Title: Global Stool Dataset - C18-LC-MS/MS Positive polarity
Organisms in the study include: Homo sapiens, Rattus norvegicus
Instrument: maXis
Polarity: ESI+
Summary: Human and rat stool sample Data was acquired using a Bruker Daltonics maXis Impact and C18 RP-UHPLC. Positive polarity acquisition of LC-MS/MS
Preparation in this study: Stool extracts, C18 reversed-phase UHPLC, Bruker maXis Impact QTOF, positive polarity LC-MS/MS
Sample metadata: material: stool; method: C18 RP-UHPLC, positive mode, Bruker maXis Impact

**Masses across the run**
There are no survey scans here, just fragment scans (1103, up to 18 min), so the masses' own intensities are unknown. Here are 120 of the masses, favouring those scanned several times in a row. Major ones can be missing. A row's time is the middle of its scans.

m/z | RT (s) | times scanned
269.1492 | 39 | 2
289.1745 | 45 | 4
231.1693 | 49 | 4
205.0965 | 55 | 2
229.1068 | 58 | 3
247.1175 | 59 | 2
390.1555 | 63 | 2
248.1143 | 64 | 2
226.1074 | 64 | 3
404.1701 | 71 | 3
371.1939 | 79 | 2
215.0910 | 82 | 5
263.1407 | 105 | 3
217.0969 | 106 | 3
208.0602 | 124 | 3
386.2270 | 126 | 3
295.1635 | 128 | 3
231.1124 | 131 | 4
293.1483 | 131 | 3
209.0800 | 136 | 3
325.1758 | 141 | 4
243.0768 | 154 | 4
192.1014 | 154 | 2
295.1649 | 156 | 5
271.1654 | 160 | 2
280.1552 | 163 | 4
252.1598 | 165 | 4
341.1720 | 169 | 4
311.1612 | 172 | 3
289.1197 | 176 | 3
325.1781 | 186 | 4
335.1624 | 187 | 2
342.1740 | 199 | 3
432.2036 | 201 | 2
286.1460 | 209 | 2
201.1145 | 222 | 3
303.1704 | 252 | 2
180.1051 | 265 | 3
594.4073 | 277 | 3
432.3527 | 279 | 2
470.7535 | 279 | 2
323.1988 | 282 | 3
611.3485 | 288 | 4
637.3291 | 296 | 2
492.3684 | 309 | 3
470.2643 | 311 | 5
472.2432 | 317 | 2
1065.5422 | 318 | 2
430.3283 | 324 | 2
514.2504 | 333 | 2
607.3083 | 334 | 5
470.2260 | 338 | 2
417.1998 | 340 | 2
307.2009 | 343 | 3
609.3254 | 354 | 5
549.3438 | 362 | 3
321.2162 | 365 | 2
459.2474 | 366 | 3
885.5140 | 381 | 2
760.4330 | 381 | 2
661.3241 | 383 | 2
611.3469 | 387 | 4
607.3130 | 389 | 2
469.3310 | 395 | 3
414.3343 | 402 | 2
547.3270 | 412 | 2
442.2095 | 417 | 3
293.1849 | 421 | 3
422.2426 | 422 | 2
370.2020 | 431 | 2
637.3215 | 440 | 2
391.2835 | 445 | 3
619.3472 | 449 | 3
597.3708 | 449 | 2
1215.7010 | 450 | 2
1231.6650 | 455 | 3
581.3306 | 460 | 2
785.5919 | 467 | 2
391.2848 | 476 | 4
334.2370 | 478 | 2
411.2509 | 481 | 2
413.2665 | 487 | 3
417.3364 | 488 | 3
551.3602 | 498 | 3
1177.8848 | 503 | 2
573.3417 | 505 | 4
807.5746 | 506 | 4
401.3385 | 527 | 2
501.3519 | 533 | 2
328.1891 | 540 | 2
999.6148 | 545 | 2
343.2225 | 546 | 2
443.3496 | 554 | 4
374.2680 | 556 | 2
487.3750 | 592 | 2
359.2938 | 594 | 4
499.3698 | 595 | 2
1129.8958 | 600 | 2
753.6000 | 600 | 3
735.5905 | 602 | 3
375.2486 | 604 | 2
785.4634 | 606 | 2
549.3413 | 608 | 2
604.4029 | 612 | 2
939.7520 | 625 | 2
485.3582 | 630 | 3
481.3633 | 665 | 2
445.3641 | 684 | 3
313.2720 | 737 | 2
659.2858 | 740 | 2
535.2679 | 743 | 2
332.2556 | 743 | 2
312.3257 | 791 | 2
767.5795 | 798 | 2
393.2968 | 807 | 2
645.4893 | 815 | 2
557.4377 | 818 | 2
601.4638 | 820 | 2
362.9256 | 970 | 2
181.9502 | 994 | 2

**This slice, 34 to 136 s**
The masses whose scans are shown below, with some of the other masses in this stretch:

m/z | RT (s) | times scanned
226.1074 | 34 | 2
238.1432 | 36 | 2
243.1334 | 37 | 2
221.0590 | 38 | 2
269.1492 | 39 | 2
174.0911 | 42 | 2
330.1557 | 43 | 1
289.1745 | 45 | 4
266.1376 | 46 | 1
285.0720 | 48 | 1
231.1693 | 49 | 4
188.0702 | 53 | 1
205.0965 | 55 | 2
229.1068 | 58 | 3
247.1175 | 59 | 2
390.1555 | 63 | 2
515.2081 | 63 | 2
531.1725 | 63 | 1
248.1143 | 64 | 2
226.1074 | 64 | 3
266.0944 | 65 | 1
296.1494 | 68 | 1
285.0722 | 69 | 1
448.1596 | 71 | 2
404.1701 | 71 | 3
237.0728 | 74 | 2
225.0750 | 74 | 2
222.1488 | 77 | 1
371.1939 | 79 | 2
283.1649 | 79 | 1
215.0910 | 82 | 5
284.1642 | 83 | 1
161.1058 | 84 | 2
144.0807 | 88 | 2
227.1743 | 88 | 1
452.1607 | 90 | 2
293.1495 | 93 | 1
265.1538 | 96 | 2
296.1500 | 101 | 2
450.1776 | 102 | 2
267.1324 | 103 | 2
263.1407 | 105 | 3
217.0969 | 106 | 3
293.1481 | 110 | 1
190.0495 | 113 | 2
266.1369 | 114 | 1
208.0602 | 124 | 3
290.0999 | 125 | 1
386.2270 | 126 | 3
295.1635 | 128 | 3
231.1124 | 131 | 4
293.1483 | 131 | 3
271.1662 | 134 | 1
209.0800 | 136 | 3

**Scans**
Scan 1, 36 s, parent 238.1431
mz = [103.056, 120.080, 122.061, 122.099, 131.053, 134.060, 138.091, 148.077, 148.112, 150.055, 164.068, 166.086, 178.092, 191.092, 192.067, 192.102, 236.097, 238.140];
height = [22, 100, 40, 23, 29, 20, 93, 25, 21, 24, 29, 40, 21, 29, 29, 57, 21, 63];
Best ion formula, uncertain: C13H20NO3+. Estimated probability 0.55.
Peak formulas, by exact mass:
- 120.080 C8H10N+
- 122.061 C7H8NO+
- 134.060 C8H8NO+
- 138.091 C8H12NO+
- 148.077 C9H10NO+ (loss of C4H10O2)
- 148.112 C10H14N+ (loss of C3H6O3)
- 150.055 C8H8NO2+ (loss of C5H12O)
- 164.068 C9H10NO2+ (loss of C4H10O)
- 166.086 C9H12NO2+ (loss of C4H8O)
- 192.102 C11H14NO2+ (loss of C2H6O)
- 238.140 C13H20NO3+ precursor

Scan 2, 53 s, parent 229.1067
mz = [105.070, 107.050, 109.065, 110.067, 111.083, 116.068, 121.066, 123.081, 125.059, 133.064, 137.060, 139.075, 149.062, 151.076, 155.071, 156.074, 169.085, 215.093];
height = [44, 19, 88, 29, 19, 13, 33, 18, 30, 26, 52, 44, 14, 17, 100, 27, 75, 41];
Ion C11H17O5+, likely [M+H]+ of C11H16O5; structure open. Estimated probability 0.90.
Peak formulas, by exact mass:
- 105.070 C8H9+
- 107.050 C7H7O+
- 109.065 C7H9O+
- 123.081 C8H11O+
- 125.059 C7H9O2+
- 133.064 C9H9O+
- 137.060 C8H9O2+ (loss of C3H8O3)
- 139.075 C8H11O2+ (loss of C3H6O3)
- 151.076 C9H11O2+ (loss of C2H6O3)
- 155.071 C8H11O3+ (loss of C3H6O2)
- 169.085 C9H13O3+ (loss of C2H4O2)

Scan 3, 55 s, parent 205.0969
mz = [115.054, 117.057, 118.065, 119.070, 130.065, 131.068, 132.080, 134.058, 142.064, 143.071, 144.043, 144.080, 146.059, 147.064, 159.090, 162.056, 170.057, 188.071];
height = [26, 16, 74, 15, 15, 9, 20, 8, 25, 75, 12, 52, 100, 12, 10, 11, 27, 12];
[M+H]+ of C11H12N2O2. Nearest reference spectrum Tryptophan, NC(Cc1c[nH]c2ccccc12)C(=O)O; the fit is partial, so an isomer is as likely. Compound class: Indoles and derivatives.
Peak formulas, by exact mass:
- 115.054 C9H7+ (loss of C2H6N2O2)
- 118.065 C8H8N+ (loss of C3H5NO2)
- 130.065 C9H8N+ (loss of C2H5NO2)
- 132.080 C9H10N+ (loss of C2H3NO2)
- 142.064 C10H8N+ (loss of CH5NO2)
- 144.080 C10H10N+ (loss of CH3NO2)
- 146.059 C9H8NO+ (loss of C2H5NO)
- 159.090 C10H11N2+ (loss of CH2O2)
- 170.057 C11H8NO+ (loss of H2O + NH3)
- 188.071 C11H10NO2+ (loss of NH3)

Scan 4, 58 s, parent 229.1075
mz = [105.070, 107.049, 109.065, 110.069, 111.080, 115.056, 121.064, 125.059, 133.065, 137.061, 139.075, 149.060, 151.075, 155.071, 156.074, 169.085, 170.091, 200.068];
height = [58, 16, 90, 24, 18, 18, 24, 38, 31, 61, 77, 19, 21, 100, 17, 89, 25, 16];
Ion C11H17O5+, likely [M+H]+ of C11H16O5; structure open. Estimated probability 0.92.
Peak formulas, by exact mass:
- 105.070 C8H9+
- 107.049 C7H7O+
- 109.065 C7H9O+
- 111.080 C7H11O+
- 121.064 C8H9O+
- 125.059 C7H9O2+
- 133.065 C9H9O+
- 137.061 C8H9O2+ (loss of C3H8O3)
- 139.075 C8H11O2+ (loss of C3H6O3)
- 149.060 C9H9O2+
- 151.075 C9H11O2+ (loss of C2H6O3)
- 155.071 C8H11O3+ (loss of C3H6O2)
- 169.085 C9H13O3+ (loss of C2H4O2)

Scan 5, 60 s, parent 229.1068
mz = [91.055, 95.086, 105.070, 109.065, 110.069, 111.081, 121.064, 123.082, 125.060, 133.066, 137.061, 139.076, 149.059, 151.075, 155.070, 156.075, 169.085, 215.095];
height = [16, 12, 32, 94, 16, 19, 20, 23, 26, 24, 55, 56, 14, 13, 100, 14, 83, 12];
Ion C11H17O5+, likely [M+H]+ of C11H16O5; structure open. Estimated probability 0.92.
Peak formulas, by exact mass:
- 91.055 C7H7+
- 95.086 C7H11+
- 105.070 C8H9+
- 109.065 C7H9O+
- 111.081 C7H11O+
- 121.064 C8H9O+
- 123.082 C8H11O+
- 125.060 C7H9O2+
- 137.061 C8H9O2+ (loss of C3H8O3)
- 139.076 C8H11O2+ (loss of C3H6O3)
- 149.059 C9H9O2+
- 151.075 C9H11O2+ (loss of C2H6O3)
- 155.070 C8H11O3+ (loss of C3H6O2)
- 169.085 C9H13O3+ (loss of C2H4O2)

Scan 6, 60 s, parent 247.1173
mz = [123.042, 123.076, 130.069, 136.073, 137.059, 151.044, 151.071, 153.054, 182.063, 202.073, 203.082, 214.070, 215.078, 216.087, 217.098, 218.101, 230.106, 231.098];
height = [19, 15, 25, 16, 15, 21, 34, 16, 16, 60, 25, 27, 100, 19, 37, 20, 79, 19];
Best ion formula, uncertain: C11H19O6+. This ion alone may not settle the call. Some main peaks are unassigned, so the spectrum may be mixed.

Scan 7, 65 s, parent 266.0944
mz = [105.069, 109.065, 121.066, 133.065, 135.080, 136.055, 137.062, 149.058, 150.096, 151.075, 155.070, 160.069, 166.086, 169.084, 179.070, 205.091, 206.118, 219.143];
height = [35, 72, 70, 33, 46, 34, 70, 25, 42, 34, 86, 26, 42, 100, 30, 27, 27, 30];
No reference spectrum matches. Formula candidates: C12H16N3O2S+ 0.61. If right, neutral C12H15N3O2S, [M+H]+. If C12H16N3O2S+: fragment formulas: 206.118 C12H16NO2+, 166.086 C9H12NO2+, 151.075 C9H11O2+, 149.058 C9H9O2+, 135.080 C9H11O+, 133.065 C9H9O+, 109.065 C7H9O+, 105.069 C8H9+.

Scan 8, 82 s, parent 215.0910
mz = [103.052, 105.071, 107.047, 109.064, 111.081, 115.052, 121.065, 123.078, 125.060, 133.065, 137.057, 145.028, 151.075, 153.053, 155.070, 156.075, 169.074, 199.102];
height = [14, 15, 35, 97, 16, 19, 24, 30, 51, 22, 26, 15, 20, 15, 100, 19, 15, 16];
Ion C10H15O5+, likely [M+H]+ of C10H14O5; structure open. Estimated probability 0.82.
Peak formulas, by exact mass:
- 105.071 C8H9+
- 107.047 C7H7O+
- 109.064 C7H9O+
- 111.081 C7H11O+
- 115.052 C9H7+
- 121.065 C8H9O+ (loss of C2H6O4)
- 123.078 C8H11O+ (loss of C2H4O4)
- 125.060 C7H9O2+ (loss of C3H6O3)
- 133.065 C9H9O+
- 145.028 C9H5O2+
- 151.075 C9H11O2+ (loss of CH2O2 + H2O)
- 153.053 C8H9O3+ (loss of C2H6O2)
- 155.070 C8H11O3+ (loss of C2H4O2)

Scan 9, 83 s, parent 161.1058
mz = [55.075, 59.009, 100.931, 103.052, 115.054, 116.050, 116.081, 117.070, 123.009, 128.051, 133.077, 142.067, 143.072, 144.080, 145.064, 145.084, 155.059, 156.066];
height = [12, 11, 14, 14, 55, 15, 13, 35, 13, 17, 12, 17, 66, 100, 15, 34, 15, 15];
The ion is C10H13N2+. Estimated probability 0.91. Likely class: Indoles and derivatives.
Ranked candidates for C10H12N2 [M+H]+:
- Tryptamine, NCCc1c[nH]c2ccccc12, p=0.26
- Anatabine, C1=CCC(c2cccnc2)NC1, p=0.06
- something else, p=0.68
Peak formulas, by exact mass:
- 103.052 C8H7+ (loss of C2H6N2)
- 115.054 C9H7+ (loss of CH6N2)
- 116.050 C8H6N+ (loss of C2H7N)
- 117.070 C9H9+ (loss of CH4N2)
- 133.077 C8H9N2+ (loss of C2H4)
- 144.080 C10H10N+ (loss of NH3)

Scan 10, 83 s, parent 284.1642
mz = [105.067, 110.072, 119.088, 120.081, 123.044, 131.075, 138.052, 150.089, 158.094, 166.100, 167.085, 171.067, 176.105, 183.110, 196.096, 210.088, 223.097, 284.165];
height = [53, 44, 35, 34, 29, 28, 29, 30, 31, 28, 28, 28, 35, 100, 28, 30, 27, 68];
Best ion formula, uncertain: C18H22NO2+. Some main peaks are unassigned, so the spectrum may be mixed.

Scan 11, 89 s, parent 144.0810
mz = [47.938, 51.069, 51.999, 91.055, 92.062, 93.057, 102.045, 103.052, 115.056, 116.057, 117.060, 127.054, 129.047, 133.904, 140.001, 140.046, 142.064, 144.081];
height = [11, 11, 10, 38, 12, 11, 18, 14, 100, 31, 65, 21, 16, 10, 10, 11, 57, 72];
The ion is C10H10N+.

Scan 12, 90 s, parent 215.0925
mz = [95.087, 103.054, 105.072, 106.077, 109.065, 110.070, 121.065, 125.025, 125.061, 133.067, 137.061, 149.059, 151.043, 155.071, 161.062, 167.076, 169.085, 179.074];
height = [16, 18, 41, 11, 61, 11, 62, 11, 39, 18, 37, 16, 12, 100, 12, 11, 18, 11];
Best ion formula, uncertain: C10H15O5+. Estimated probability 0.55.
Peak formulas, by exact mass:
- 95.087 C7H11+
- 103.054 C8H7+
- 109.065 C7H9O+
- 121.065 C8H9O+ (loss of C2H6O4)
- 137.061 C8H9O2+ (loss of C2H6O3)
- 149.059 C9H9O2+
- 155.071 C8H11O3+ (loss of C2H4O2)
- 169.085 C9H13O3+ (loss of CH2O2)

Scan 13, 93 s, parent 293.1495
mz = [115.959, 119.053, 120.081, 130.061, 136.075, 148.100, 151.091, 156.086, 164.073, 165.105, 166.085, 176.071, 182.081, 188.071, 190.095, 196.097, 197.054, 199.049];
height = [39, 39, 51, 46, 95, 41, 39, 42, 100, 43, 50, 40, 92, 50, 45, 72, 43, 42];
Best ion formula, uncertain: C15H21N2O4+. This scan alone may not settle the call. Estimated probability 0.72.
Peak formulas, by exact mass:
- 120.081 C8H10N+
- 136.075 C8H10NO+
- 166.085 C9H12NO2+
- 176.071 C10H10NO2+
- 182.081 C9H12NO3+
- 188.071 C11H10NO2+
- 196.097 C10H14NO3+ (loss of C5H7NO)
- 197.054 C8H9N2O4+ (loss of C7H12)

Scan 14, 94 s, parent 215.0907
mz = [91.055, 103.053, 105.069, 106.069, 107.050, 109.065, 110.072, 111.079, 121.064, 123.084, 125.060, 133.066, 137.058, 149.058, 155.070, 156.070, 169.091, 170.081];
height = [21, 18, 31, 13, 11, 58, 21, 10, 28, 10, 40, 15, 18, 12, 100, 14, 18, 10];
Best ion formula, uncertain: C10H15O5+. Estimated probability 0.80.
Peak formulas, by exact mass:
- 91.055 C7H7+
- 103.053 C8H7+
- 105.069 C8H9+
- 107.050 C7H7O+
- 109.065 C7H9O+
- 111.079 C7H11O+
- 121.064 C8H9O+ (loss of C2H6O4)
- 125.060 C7H9O2+ (loss of C3H6O3)
- 137.058 C8H9O2+ (loss of C2H6O3)
- 149.058 C9H9O2+
- 155.070 C8H11O3+ (loss of C2H4O2)

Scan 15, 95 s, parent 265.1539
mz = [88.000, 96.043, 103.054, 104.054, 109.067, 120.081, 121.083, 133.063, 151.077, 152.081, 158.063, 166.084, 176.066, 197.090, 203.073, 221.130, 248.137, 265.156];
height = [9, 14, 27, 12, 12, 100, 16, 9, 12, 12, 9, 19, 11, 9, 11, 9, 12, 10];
Best ion formula, uncertain: C14H21N2O3+. Estimated probability 0.64. Likely class: Carboxylic acids and derivatives.
Peak formulas, by exact mass:
- 96.043 C5H6NO+
- 103.054 C8H7+
- 120.081 C8H10N+
- 133.063 C9H9O+
- 166.084 C9H12NO2+ (loss of C5H9NO)
- 197.090 C9H13N2O3+ (loss of C5H8)
- 221.130 C12H17N2O2+ (loss of C2H4O)
- 265.156 C14H21N2O3+ precursor

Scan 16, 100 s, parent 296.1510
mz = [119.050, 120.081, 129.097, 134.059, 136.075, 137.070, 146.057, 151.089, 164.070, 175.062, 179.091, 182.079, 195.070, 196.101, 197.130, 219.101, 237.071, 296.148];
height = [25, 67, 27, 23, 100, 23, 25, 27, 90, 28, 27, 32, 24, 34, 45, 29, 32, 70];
Ion C15H22NO5+, likely [M+H]+ of C15H21NO5; structure open. This scan alone may not settle the call. Estimated probability 0.74.
Peak formulas, by exact mass:
- 119.050 C8H7O+
- 120.081 C8H10N+
- 134.059 C8H8NO+
- 136.075 C8H10NO+
- 164.070 C9H10NO2+
- 179.091 C7H15O5+
- 182.079 C9H12NO3+
- 219.101 C13H15O3+ (loss of C2H7NO2)
- 296.148 C15H22NO5+ precursor

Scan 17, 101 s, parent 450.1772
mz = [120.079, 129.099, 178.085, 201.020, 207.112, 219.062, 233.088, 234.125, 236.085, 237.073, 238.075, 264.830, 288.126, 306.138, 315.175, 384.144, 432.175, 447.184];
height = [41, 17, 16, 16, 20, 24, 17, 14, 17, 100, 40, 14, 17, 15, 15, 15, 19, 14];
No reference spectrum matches. No confident formula. Precursor loses C6H10O5 to 288.126.

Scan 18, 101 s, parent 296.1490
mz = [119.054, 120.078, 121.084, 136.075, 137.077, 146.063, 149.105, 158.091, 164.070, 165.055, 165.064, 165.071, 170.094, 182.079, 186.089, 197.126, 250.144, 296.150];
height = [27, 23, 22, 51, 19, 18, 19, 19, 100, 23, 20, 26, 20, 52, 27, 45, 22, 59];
Ion C15H22NO5+, likely [M+H]+ of C15H21NO5; structure open. Estimated probability 0.80.
Peak formulas, by exact mass:
- 121.084 C5H13O3+
- 136.075 C8H10NO+
- 164.070 C9H10NO2+
- 165.055 C9H9O3+
- 170.094 C12H12N+
- 182.079 C9H12NO3+
- 186.089 C12H12NO+
- 250.144 C14H20NO3+ (loss of CH2O2)
- 296.150 C15H22NO5+ precursor

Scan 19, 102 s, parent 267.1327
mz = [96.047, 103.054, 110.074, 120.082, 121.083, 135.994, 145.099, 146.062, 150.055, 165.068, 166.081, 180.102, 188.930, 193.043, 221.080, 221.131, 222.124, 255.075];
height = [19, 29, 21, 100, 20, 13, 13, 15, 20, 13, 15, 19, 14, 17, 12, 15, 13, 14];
Best ion formula, uncertain: C13H19N2O4+. This scan alone may not settle the call. Some main peaks are unassigned, so the spectrum may be mixed.

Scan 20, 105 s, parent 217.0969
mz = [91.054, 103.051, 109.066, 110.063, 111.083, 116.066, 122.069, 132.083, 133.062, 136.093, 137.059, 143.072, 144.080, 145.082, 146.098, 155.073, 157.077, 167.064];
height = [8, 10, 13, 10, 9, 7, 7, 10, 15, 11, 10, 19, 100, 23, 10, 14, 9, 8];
Ion C12H13N2O2+, likely [M+H]+ of C12H12N2O2; structure open. Estimated probability 0.77.
Peak formulas, by exact mass:
- 91.054 C7H7+
- 103.051 C3H7N2O2+
- 109.066 C7H9O+
- 133.062 C9H9O+ (loss of C3H4N2O)
- 137.059 C8H9O2+ (loss of C4H4N2)
- 144.080 C10H10N+ (loss of C2H3NO2)

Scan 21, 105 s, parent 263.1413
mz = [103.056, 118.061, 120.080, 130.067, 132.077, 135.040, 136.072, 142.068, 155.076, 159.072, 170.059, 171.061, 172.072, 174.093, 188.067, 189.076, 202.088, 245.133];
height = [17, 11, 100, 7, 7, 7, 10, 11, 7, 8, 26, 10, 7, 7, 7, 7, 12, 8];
Ion C14H19N2O3+, likely [M+H]+ of C14H18N2O3; structure open. This scan alone may not settle the call. Estimated probability 0.74.
Peak formulas, by exact mass:
- 120.080 C8H10N+
- 170.059 C11H8NO+

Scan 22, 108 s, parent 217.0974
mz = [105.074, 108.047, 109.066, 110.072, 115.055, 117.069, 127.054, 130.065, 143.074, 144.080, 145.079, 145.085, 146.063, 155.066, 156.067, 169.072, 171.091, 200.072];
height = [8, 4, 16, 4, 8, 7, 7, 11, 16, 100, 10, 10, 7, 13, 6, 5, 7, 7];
Ion C12H13N2O2+, likely [M+H]+ of C12H12N2O2; structure open. Estimated probability 0.84. Likely class: Indoles and derivatives.
Peak formulas, by exact mass:
- 109.066 C7H9O+
- 115.055 C9H7+
- 117.069 C9H9+
- 127.054 C10H7+ (loss of C2H6N2O2)
- 130.065 C9H8N+ (loss of C3H5NO2)
- 144.080 C10H10N+ (loss of C2H3NO2)
- 171.091 C11H11N2+ (loss of CH2O2)

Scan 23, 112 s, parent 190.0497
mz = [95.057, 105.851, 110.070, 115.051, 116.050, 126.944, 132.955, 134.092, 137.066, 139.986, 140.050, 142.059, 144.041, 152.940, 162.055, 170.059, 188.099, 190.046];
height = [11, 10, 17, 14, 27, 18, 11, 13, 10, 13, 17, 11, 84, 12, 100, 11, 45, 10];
Best ion formula, uncertain: C10H8NO3+.

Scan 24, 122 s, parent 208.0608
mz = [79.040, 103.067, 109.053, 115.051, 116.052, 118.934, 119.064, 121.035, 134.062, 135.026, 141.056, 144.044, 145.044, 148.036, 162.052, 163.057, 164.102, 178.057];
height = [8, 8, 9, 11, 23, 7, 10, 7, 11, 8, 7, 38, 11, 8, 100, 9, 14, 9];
Ion C10H10NO4+, likely [M+H]+ of C10H9NO4; structure open. Estimated probability 0.72.
Peak formulas, by exact mass:
- 144.044 C9H6NO+ (loss of CH2O2 + H2O)
- 162.052 C9H8NO2+ (loss of CH2O2)

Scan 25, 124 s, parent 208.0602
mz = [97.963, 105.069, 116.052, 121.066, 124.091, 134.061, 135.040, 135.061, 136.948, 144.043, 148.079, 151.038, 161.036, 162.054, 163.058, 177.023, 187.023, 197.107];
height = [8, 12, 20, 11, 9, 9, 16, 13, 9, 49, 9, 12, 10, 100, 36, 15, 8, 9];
Best ion formula, uncertain: C10H10NO4+. Estimated probability 0.88.
Peak formulas, by exact mass:
- 105.069 C8H9+
- 121.066 C8H9O+ (loss of C2HNO3)
- 134.061 C8H8NO+ (loss of C2H2O3)
- 144.043 C9H6NO+ (loss of CH2O2 + H2O)
- 151.038 C8H7O3+ (loss of C2H3NO)
- 162.054 C9H8NO2+ (loss of CH2O2)

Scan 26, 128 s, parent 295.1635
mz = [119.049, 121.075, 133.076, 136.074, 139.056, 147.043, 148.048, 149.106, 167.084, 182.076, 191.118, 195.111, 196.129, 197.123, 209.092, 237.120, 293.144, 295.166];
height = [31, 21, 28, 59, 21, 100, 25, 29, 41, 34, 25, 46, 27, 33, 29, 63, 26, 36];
Ion C15H23N2O4+, likely [M+H]+ of C15H22N2O4; structure open. This scan alone may not settle the call. Estimated probability 0.72.
Peak formulas, by exact mass:
- 119.049 C8H7O+
- 121.075 C7H9N2+
- 133.076 C8H9N2+
- 136.074 C8H10NO+
- 147.043 C9H7O2+
- 149.106 C9H13N2+
- 167.084 C13H11+
- 191.118 C11H15N2O+
- 195.111 C10H15N2O2+
- 209.092 C10H13N2O3+ (loss of C5H10O)
- 237.120 C12H17N2O3+ (loss of C3H6O)
- 295.166 C15H23N2O4+ precursor

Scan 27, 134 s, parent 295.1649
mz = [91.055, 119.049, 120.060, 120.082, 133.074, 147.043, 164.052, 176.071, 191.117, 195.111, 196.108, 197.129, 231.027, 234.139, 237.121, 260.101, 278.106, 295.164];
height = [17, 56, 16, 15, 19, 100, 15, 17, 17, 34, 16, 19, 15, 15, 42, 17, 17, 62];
Ion C15H23N2O4+, likely [M+H]+ of C15H22N2O4; structure open. This scan alone may not settle the call. Estimated probability 0.76.
Peak formulas, by exact mass:
- 91.055 C7H7+
- 119.049 C8H7O+
- 120.082 C8H10N+
- 133.074 C8H9N2+
- 147.043 C9H7O2+
- 176.071 C10H10NO2+
- 191.117 C11H15N2O+
- 195.111 C10H15N2O2+
- 197.129 C10H17N2O2+ (loss of C5H6O2)
- 237.121 C12H17N2O3+ (loss of C3H6O)
- 295.164 C15H23N2O4+ precursor

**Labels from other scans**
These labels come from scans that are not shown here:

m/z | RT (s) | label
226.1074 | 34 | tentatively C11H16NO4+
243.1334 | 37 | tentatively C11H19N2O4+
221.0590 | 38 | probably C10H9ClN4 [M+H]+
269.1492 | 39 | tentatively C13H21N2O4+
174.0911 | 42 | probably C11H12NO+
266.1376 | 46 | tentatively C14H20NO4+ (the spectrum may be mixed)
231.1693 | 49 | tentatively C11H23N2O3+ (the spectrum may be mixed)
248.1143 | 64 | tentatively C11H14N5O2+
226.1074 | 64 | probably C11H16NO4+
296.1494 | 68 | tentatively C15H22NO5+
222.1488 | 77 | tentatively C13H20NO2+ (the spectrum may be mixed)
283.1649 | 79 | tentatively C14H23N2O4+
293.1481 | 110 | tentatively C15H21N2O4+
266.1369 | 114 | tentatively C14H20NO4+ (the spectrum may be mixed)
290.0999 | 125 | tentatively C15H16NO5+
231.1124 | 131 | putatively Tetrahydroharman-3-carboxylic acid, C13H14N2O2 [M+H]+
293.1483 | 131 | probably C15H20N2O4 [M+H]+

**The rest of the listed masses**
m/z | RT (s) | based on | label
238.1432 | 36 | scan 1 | tentatively C13H20NO3+
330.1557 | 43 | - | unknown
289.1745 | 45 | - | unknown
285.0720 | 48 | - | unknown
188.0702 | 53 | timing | probably [M+H-NH3]+ of the molecule that gives 205.0965 (tentatively Tryptophan or an isomer)
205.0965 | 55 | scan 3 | tentatively Tryptophan or an isomer, C11H12N2O2 [M+H]+
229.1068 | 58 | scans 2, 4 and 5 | probably C11H16O5 [M+H]+
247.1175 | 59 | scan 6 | tentatively C11H19O6+ (the spectrum may be mixed)
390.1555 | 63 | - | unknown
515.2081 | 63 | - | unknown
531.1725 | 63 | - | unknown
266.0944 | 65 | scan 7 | unknown
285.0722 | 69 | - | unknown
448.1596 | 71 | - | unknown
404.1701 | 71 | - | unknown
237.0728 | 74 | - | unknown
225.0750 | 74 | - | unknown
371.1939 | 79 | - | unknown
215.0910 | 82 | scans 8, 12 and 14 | probably C10H14O5 [M+H]+
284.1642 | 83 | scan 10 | tentatively C18H22NO2+ (the spectrum may be mixed)
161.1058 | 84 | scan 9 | C10H13N2+
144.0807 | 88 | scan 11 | probably C10H10N+
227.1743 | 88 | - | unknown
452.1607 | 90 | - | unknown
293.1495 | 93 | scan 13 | tentatively C15H21N2O4+
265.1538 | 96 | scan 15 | tentatively C14H21N2O3+
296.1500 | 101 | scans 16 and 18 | probably C15H21NO5 [M+H]+
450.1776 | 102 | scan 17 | unknown
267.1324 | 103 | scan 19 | tentatively C13H19N2O4+ (the spectrum may be mixed)
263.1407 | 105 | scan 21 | probably C14H18N2O3 [M+H]+
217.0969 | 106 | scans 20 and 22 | probably C12H12N2O2 [M+H]+
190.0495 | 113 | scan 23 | tentatively C10H8NO3+
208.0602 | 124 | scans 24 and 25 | probably C10H9NO4 [M+H]+
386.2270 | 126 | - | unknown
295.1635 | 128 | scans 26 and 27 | probably C15H22N2O4 [M+H]+
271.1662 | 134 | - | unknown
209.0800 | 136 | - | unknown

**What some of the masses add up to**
- At 55 s, 2 masses probably come from one molecule, tentatively Tryptophan or an isomer (C11H12N2O2): 205.0965 [M+H]+ and 188.0702 [M+H-NH3]+.